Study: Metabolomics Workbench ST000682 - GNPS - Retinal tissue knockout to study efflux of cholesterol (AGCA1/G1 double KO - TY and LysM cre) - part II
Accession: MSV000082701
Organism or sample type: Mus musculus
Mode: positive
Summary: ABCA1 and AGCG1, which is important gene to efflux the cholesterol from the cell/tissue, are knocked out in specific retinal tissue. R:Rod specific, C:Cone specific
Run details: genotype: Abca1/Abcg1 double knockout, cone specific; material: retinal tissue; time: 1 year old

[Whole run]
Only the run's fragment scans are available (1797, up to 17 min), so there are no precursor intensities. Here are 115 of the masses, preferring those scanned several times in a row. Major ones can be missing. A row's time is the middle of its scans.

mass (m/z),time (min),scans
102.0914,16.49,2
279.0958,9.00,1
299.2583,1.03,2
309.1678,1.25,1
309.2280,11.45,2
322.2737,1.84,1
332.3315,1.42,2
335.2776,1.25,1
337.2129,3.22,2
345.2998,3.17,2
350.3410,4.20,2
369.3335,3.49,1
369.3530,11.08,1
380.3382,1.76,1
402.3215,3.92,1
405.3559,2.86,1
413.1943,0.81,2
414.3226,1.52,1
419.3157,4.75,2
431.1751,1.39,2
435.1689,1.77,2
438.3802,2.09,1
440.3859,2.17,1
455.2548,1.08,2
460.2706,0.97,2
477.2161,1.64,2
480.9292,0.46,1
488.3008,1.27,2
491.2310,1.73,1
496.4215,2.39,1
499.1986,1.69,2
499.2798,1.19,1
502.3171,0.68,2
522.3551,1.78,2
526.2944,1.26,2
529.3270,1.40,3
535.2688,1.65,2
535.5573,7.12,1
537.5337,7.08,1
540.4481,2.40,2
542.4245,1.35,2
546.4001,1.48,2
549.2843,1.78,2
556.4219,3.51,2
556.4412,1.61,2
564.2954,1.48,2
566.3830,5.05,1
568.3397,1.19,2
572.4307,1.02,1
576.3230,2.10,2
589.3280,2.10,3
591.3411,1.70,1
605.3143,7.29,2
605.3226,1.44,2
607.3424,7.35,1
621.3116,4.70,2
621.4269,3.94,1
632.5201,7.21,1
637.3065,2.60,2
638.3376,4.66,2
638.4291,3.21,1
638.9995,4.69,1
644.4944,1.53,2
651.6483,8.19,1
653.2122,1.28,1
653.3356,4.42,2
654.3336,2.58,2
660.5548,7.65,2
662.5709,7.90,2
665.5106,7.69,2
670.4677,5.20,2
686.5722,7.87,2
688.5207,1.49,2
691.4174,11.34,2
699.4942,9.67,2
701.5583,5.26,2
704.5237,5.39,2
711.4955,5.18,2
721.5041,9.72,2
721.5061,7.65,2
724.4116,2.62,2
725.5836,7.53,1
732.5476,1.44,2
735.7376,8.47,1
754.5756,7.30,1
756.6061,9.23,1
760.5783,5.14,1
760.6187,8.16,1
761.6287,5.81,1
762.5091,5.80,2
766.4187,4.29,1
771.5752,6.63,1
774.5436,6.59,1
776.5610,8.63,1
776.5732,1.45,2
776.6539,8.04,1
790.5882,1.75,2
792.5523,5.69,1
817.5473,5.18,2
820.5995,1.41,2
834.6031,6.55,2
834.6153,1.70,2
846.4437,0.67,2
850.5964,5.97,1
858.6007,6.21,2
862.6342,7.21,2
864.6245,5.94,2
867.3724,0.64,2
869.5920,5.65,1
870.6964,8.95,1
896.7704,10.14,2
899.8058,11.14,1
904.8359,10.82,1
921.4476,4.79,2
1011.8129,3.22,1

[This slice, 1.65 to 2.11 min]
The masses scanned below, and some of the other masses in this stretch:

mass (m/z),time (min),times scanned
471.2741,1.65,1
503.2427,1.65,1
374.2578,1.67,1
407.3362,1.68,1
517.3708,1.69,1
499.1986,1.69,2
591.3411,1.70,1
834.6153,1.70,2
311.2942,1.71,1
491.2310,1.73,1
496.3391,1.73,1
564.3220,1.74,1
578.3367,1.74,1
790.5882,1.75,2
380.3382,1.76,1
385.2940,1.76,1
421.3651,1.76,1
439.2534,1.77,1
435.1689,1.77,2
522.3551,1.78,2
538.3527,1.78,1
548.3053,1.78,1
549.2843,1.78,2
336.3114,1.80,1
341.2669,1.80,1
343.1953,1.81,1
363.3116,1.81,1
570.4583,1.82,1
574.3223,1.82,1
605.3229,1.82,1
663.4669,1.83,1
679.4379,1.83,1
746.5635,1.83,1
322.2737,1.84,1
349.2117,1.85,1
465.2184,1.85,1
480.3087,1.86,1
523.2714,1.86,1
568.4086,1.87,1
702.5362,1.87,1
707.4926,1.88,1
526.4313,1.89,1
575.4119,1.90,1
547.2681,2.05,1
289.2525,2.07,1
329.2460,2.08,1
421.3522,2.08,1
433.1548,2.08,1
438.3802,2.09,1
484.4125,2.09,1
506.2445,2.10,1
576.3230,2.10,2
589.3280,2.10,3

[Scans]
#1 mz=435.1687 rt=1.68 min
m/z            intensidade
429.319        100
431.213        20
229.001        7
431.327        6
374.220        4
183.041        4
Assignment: Ion formula probably C19H33O7P2+. This scan alone may not settle the call. Much of the strong signal is not assigned to this ion.

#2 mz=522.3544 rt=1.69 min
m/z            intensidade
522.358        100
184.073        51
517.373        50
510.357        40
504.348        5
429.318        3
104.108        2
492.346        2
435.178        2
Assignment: Fragments are those of a lysophosphatidylcholine. Mass fits LPC 18:1, C26H52NO7P, as [M+H]+.
Peak assignments: 522.358 C26H53NO7P+ (precursor); 504.348 C26H51NO6P+ (loss of H2O); 492.346 C25H51NO6P+ (loss of CH2O); 184.073 C5H15NO4P+; 104.108 C5H14NO+

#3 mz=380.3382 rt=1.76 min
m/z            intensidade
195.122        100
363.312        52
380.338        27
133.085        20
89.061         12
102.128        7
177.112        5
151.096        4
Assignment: Likely 3,6,9,12-Tetraoxatetracosan-1-ol, CCCCCCCCCCCCOCCOCCOCCOCCO or a close isomer (C20H42O5, [M+NH4]+). Estimated probability 0.79.
Peak assignments: 380.338 C20H46NO5+ (precursor); 363.312 C20H43O5+ (loss of NH3); 195.122 C8H19O5+

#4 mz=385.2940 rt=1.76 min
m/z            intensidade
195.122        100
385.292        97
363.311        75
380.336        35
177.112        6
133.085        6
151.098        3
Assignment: Elutes with scan 3, and the two masses fit one molecule, C20H42O5, as [M+NH4]+ there and [M+Na]+ here. Likely 3,6,9,12-Tetraoxatetracosan-1-ol, CCCCCCCCCCCCOCCOCCOCCOCCO or a close isomer (C20H42O5, [M+Na]+).

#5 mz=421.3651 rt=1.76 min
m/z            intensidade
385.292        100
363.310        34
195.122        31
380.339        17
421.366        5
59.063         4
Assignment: Ion formula probably C22H49N2O5+. Another ion of the same compound would help confirm this. Much of the strong signal is not assigned to this ion.

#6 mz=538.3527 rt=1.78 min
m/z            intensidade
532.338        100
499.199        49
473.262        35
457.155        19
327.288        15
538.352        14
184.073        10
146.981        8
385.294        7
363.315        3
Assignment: Ion formula probably C26H53NO8P+. This scan alone may not settle the call. Much of the strong signal is not assigned to this ion.

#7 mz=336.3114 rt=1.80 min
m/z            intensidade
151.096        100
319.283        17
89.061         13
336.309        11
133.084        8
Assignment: Likely Triethylene Glycol Monododecyl Ether, CCCCCCCCCCCCOCCOCCOCCO or a close isomer (C18H38O4, [M+NH4]+). Estimated probability 0.80. Likely class: Organooxygen compounds.
Peak assignments: 336.309 C18H42NO4+ (precursor); 319.283 C18H39O4+ (loss of NH3); 151.096 C6H15O4+

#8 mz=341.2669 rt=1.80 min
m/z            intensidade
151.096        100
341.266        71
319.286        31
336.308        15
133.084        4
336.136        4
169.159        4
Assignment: Appears at about the same time as scan 7, and together they fit one molecule, C18H38O4, as [M+NH4]+ there and [M+Na]+ here. Likely Triethylene Glycol Monododecyl Ether, CCCCCCCCCCCCOCCOCCOCCO or a close isomer (C18H38O4, [M+Na]+). Another ion of the same compound would help confirm this. Estimated probability 0.74.
Peak assignments: 341.266 C18H38NaO4+ (precursor); 151.096 C6H15O4+

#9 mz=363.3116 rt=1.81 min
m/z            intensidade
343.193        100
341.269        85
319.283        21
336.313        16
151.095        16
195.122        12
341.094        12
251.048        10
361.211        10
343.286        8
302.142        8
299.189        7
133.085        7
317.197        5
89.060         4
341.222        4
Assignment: Appears at about the same time as scan 3, and together they fit one molecule, C20H42O5, as [M+NH4]+ there and [M+H]+ here. That would make the ion C20H43O5+.

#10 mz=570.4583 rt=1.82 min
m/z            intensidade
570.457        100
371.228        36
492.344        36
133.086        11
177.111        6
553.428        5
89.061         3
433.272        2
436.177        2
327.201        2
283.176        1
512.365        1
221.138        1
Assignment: Ion C29H64NO9+, likely [M+NH4]+ of C29H60O9; structure open. Estimated probability 0.91.
Peak assignments: 570.457 C29H64NO9+ (precursor); 553.428 C29H61O9+ (loss of NH3); 371.228 C16H35O9+; 327.201 C14H31O8+; 283.176 C12H27O7+; 177.111 C8H17O4+; 133.086 C6H13O3+
Possible structures for C29H60O9 [M+NH4]+ (probability): CCCCCCCCCCCC(C)OCCOCCOCCOCCOCCOCCOCCOCCO (0.23); CCCCCCCCCCCCCOCCOCCOCCOCCOCCOCCOCCOCCO (0.06); CCCCCCC(CCCCCC)OCCOCCOCCOCCOCCOCCOCCOCCO (in silico) (0.03); other (0.68)

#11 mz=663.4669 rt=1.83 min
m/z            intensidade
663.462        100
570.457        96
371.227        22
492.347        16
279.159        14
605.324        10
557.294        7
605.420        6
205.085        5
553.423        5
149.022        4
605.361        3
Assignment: Ion formula probably C33H68NaO11+. Another ion of the same compound would help confirm this.

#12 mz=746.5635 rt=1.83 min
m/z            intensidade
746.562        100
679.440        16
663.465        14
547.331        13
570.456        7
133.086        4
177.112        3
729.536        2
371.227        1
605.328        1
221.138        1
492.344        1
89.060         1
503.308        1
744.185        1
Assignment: Ion formula probably C37H80NO13+.

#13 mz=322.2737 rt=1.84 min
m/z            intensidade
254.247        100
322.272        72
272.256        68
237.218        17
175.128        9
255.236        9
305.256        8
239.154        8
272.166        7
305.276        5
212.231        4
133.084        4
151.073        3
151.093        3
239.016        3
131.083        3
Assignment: Ion formula probably C20H36NO2+. Estimated probability 0.86.
Peak assignments: 322.272 C20H36NO2+ (precursor); 254.247 C16H32NO+ (loss of C4H4O)
Possible structures for C20H32O2 [M+NH4]+ (probability): Drostanolone, CC1CC2(C)C(CCC3C4CCC(O)C4(C)CCC32)CC1=O (0.06); mestanolone, CC12CCC(=O)CC1CCC1C2CCC2(C)C1CCC2(C)O (0.04); other (0.90)

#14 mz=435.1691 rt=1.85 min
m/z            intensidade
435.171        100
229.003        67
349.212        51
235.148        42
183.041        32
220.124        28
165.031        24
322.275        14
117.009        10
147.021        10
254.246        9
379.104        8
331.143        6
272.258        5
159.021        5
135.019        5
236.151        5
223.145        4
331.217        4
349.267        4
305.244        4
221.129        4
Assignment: Ion C19H33O7P2+, likely [M+H]+ of C19H32O7P2; structure open. This scan alone may not settle the call. Estimated probability 0.75.
Peak assignments: 435.171 C19H33O7P2+ (precursor); 331.143 C12H29O6P2+; 235.148 C18H19+; 229.003 C5H11O6P2+; 223.145 C10H24O3P+; 220.124 C17H16+•; 165.031 C5H10O4P+; 159.021 C6H8O3P+; 147.021 C5H8O3P+
Possible structures for C19H32O7P2 [M+H]+ (probability): CC(C)(C)c1ccc(OP2OCC(CO)(COP(O)O)CO2)c(C(C)(C)C)c1 (in silico) (0.13); other (0.87)

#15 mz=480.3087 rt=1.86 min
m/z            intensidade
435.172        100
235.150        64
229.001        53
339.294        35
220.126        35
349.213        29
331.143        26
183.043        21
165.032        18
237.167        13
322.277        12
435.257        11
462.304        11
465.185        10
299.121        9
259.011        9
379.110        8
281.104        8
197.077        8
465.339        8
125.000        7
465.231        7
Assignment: Ion formula probably C23H47NO7P+.

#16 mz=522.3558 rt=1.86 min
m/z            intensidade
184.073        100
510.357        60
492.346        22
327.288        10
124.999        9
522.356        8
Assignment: The ion is C26H53NO7P+. Estimated probability 1.00. Likely class: Glycerophospholipids.
Peak assignments: 522.356 C26H53NO7P+ (precursor); 492.346 C25H51NO6P+ (loss of CH2O); 327.288 C20H39O3+; 184.073 C5H15NO4P+; 124.999 C2H6O4P+

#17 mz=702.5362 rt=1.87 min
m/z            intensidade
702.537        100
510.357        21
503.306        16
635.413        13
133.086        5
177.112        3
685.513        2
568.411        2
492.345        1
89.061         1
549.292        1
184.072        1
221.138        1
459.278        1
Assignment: Ion formula probably C35H76NO12+.

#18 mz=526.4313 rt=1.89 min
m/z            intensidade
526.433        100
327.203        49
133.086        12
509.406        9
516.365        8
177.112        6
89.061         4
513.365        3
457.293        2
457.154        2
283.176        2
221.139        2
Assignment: Ion C27H60NO8+, likely [M+NH4]+ of C27H56O8; structure open. Estimated probability 0.90. Likely class: Organooxygen compounds.
Peak assignments: 526.433 C27H60NO8+ (precursor); 509.406 C27H57O8+ (loss of NH3); 327.203 C14H31O8+; 283.176 C12H27O7+

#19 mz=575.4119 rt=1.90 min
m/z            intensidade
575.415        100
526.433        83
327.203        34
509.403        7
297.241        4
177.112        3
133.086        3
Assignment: Elutes with scan 10, and the two masses fit one molecule, C29H60O9, as [M+NH4]+ there and [M+Na]+ here. That would make the ion C29H60NaO9+.

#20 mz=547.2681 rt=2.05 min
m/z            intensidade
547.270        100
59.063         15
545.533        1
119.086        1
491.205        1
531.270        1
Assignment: Ion formula probably C25H45N2O7P2+. Another ion of the same compound would help confirm this.

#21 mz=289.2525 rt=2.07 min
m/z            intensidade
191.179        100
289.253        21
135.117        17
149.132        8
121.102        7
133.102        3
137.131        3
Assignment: The ion is C20H33O+. Estimated probability 1.00.
Peak assignments: 289.253 C20H33O+ (precursor); 191.179 C14H23+ (loss of C6H10O); 149.132 C11H17+; 135.117 C10H15+

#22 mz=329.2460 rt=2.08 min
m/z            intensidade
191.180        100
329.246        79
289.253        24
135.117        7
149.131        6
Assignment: Ion formula probably C20H34NaO2+. Estimated probability 0.57.
Peak assignments: 329.246 C20H34NaO2+ (precursor); 289.253 C20H33O+ (loss of HNaO); 191.180 C14H23+; 135.117 C10H15+

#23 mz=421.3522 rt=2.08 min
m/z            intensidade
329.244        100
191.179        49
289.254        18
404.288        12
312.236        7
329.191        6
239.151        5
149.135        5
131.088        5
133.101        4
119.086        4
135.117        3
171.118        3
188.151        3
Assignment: Ion formula probably C23H49O6+. This scan alone may not settle the call. Much of the strong signal is not assigned to this ion.

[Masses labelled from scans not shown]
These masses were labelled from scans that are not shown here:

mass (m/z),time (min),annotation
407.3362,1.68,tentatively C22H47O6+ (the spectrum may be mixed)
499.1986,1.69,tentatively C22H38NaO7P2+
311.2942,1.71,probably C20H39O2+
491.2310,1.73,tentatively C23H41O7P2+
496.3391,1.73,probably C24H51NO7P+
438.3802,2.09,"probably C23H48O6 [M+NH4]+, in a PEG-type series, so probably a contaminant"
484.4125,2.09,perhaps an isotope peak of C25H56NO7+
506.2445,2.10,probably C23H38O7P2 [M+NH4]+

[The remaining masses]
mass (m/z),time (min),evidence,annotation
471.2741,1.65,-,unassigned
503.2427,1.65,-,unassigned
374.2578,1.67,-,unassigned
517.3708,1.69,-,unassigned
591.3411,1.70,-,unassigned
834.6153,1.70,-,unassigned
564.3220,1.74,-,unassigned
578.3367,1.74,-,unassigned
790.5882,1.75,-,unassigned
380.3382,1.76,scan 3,"likely 3,6,9,12-Tetraoxatetracosan-1-ol or an isomer, C20H42O5 [M+NH4]+, usually a lab contaminant"
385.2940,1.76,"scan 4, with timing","probably [M+Na]+ of the molecule that gives 380.3382 (likely 3,6,9,12-Tetraoxatetracosan-1-ol or an isomer), usually a lab contaminant"
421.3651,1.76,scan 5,tentatively C22H49N2O5+ (the spectrum may be mixed)
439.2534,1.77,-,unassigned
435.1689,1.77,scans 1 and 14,probably C19H32O7P2 [M+H]+
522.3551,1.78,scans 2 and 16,"LPC 18:1, C26H52NO7P [M+H]+"
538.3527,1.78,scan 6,tentatively C26H53NO8P+ (the spectrum may be mixed)
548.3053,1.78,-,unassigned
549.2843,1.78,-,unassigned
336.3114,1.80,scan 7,"likely Triethylene Glycol Monododecyl Ether or an isomer, C18H38O4 [M+NH4]+, usually a lab contaminant"
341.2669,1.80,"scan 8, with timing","probably [M+Na]+ of the molecule that gives 336.3114 (likely Triethylene Glycol Monododecyl Ether or an isomer), usually a lab contaminant"
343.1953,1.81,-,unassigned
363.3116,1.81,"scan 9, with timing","probably [M+H]+ of the molecule that gives 380.3382 (likely 3,6,9,12-Tetraoxatetracosan-1-ol or an isomer), usually a lab contaminant"
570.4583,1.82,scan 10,"probably C29H60O9 [M+NH4]+, in a PEG-type series, so probably a contaminant"
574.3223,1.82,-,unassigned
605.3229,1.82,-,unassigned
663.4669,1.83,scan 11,tentatively C33H68NaO11+
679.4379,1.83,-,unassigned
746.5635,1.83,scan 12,tentatively C37H80NO13+
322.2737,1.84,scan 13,tentatively C20H36NO2+
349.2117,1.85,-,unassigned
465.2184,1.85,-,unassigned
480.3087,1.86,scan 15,tentatively C23H47NO7P+
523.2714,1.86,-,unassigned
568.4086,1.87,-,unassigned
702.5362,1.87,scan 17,tentatively C35H76NO12+
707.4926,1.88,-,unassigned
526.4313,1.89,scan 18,"probably C27H56O8 [M+NH4]+, in a PEG-type series, so probably a contaminant"
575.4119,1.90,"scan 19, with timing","probably [M+Na]+ of the molecule that gives 570.4583 (C29H60O9), in a PEG-type series, so probably a contaminant"
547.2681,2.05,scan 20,tentatively C25H45N2O7P2+
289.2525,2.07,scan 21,C20H33O+
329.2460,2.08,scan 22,tentatively C20H34NaO2+
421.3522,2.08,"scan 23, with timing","probably [M+H]+ of the molecule that gives 438.3802 (C23H48O6), in a PEG-type series, so probably a contaminant"
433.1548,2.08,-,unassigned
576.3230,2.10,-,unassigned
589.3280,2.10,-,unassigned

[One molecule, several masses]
- At 1.76 min, 3 masses probably come from one molecule, likely 3,6,9,12-Tetraoxatetracosan-1-ol or an isomer (C20H42O5), usually a lab contaminant: 380.3382 [M+NH4]+, 363.3116 [M+H]+ and 385.2940 [M+Na]+.
- At 1.80 min, 2 masses probably come from one molecule, likely Triethylene Glycol Monododecyl Ether or an isomer (C18H38O4), usually a lab contaminant: 336.3114 [M+NH4]+ and 341.2669 [M+Na]+.
- At 1.82 min, 2 masses probably come from one molecule, C29H60O9, in a PEG-type series, so probably a contaminant: 570.4583 [M+NH4]+ and 575.4119 [M+Na]+.
- At 2.09 min, 2 masses probably come from one molecule, C23H48O6, in a PEG-type series, so probably a contaminant: 438.3802 [M+NH4]+ and 421.3522 [M+H]+.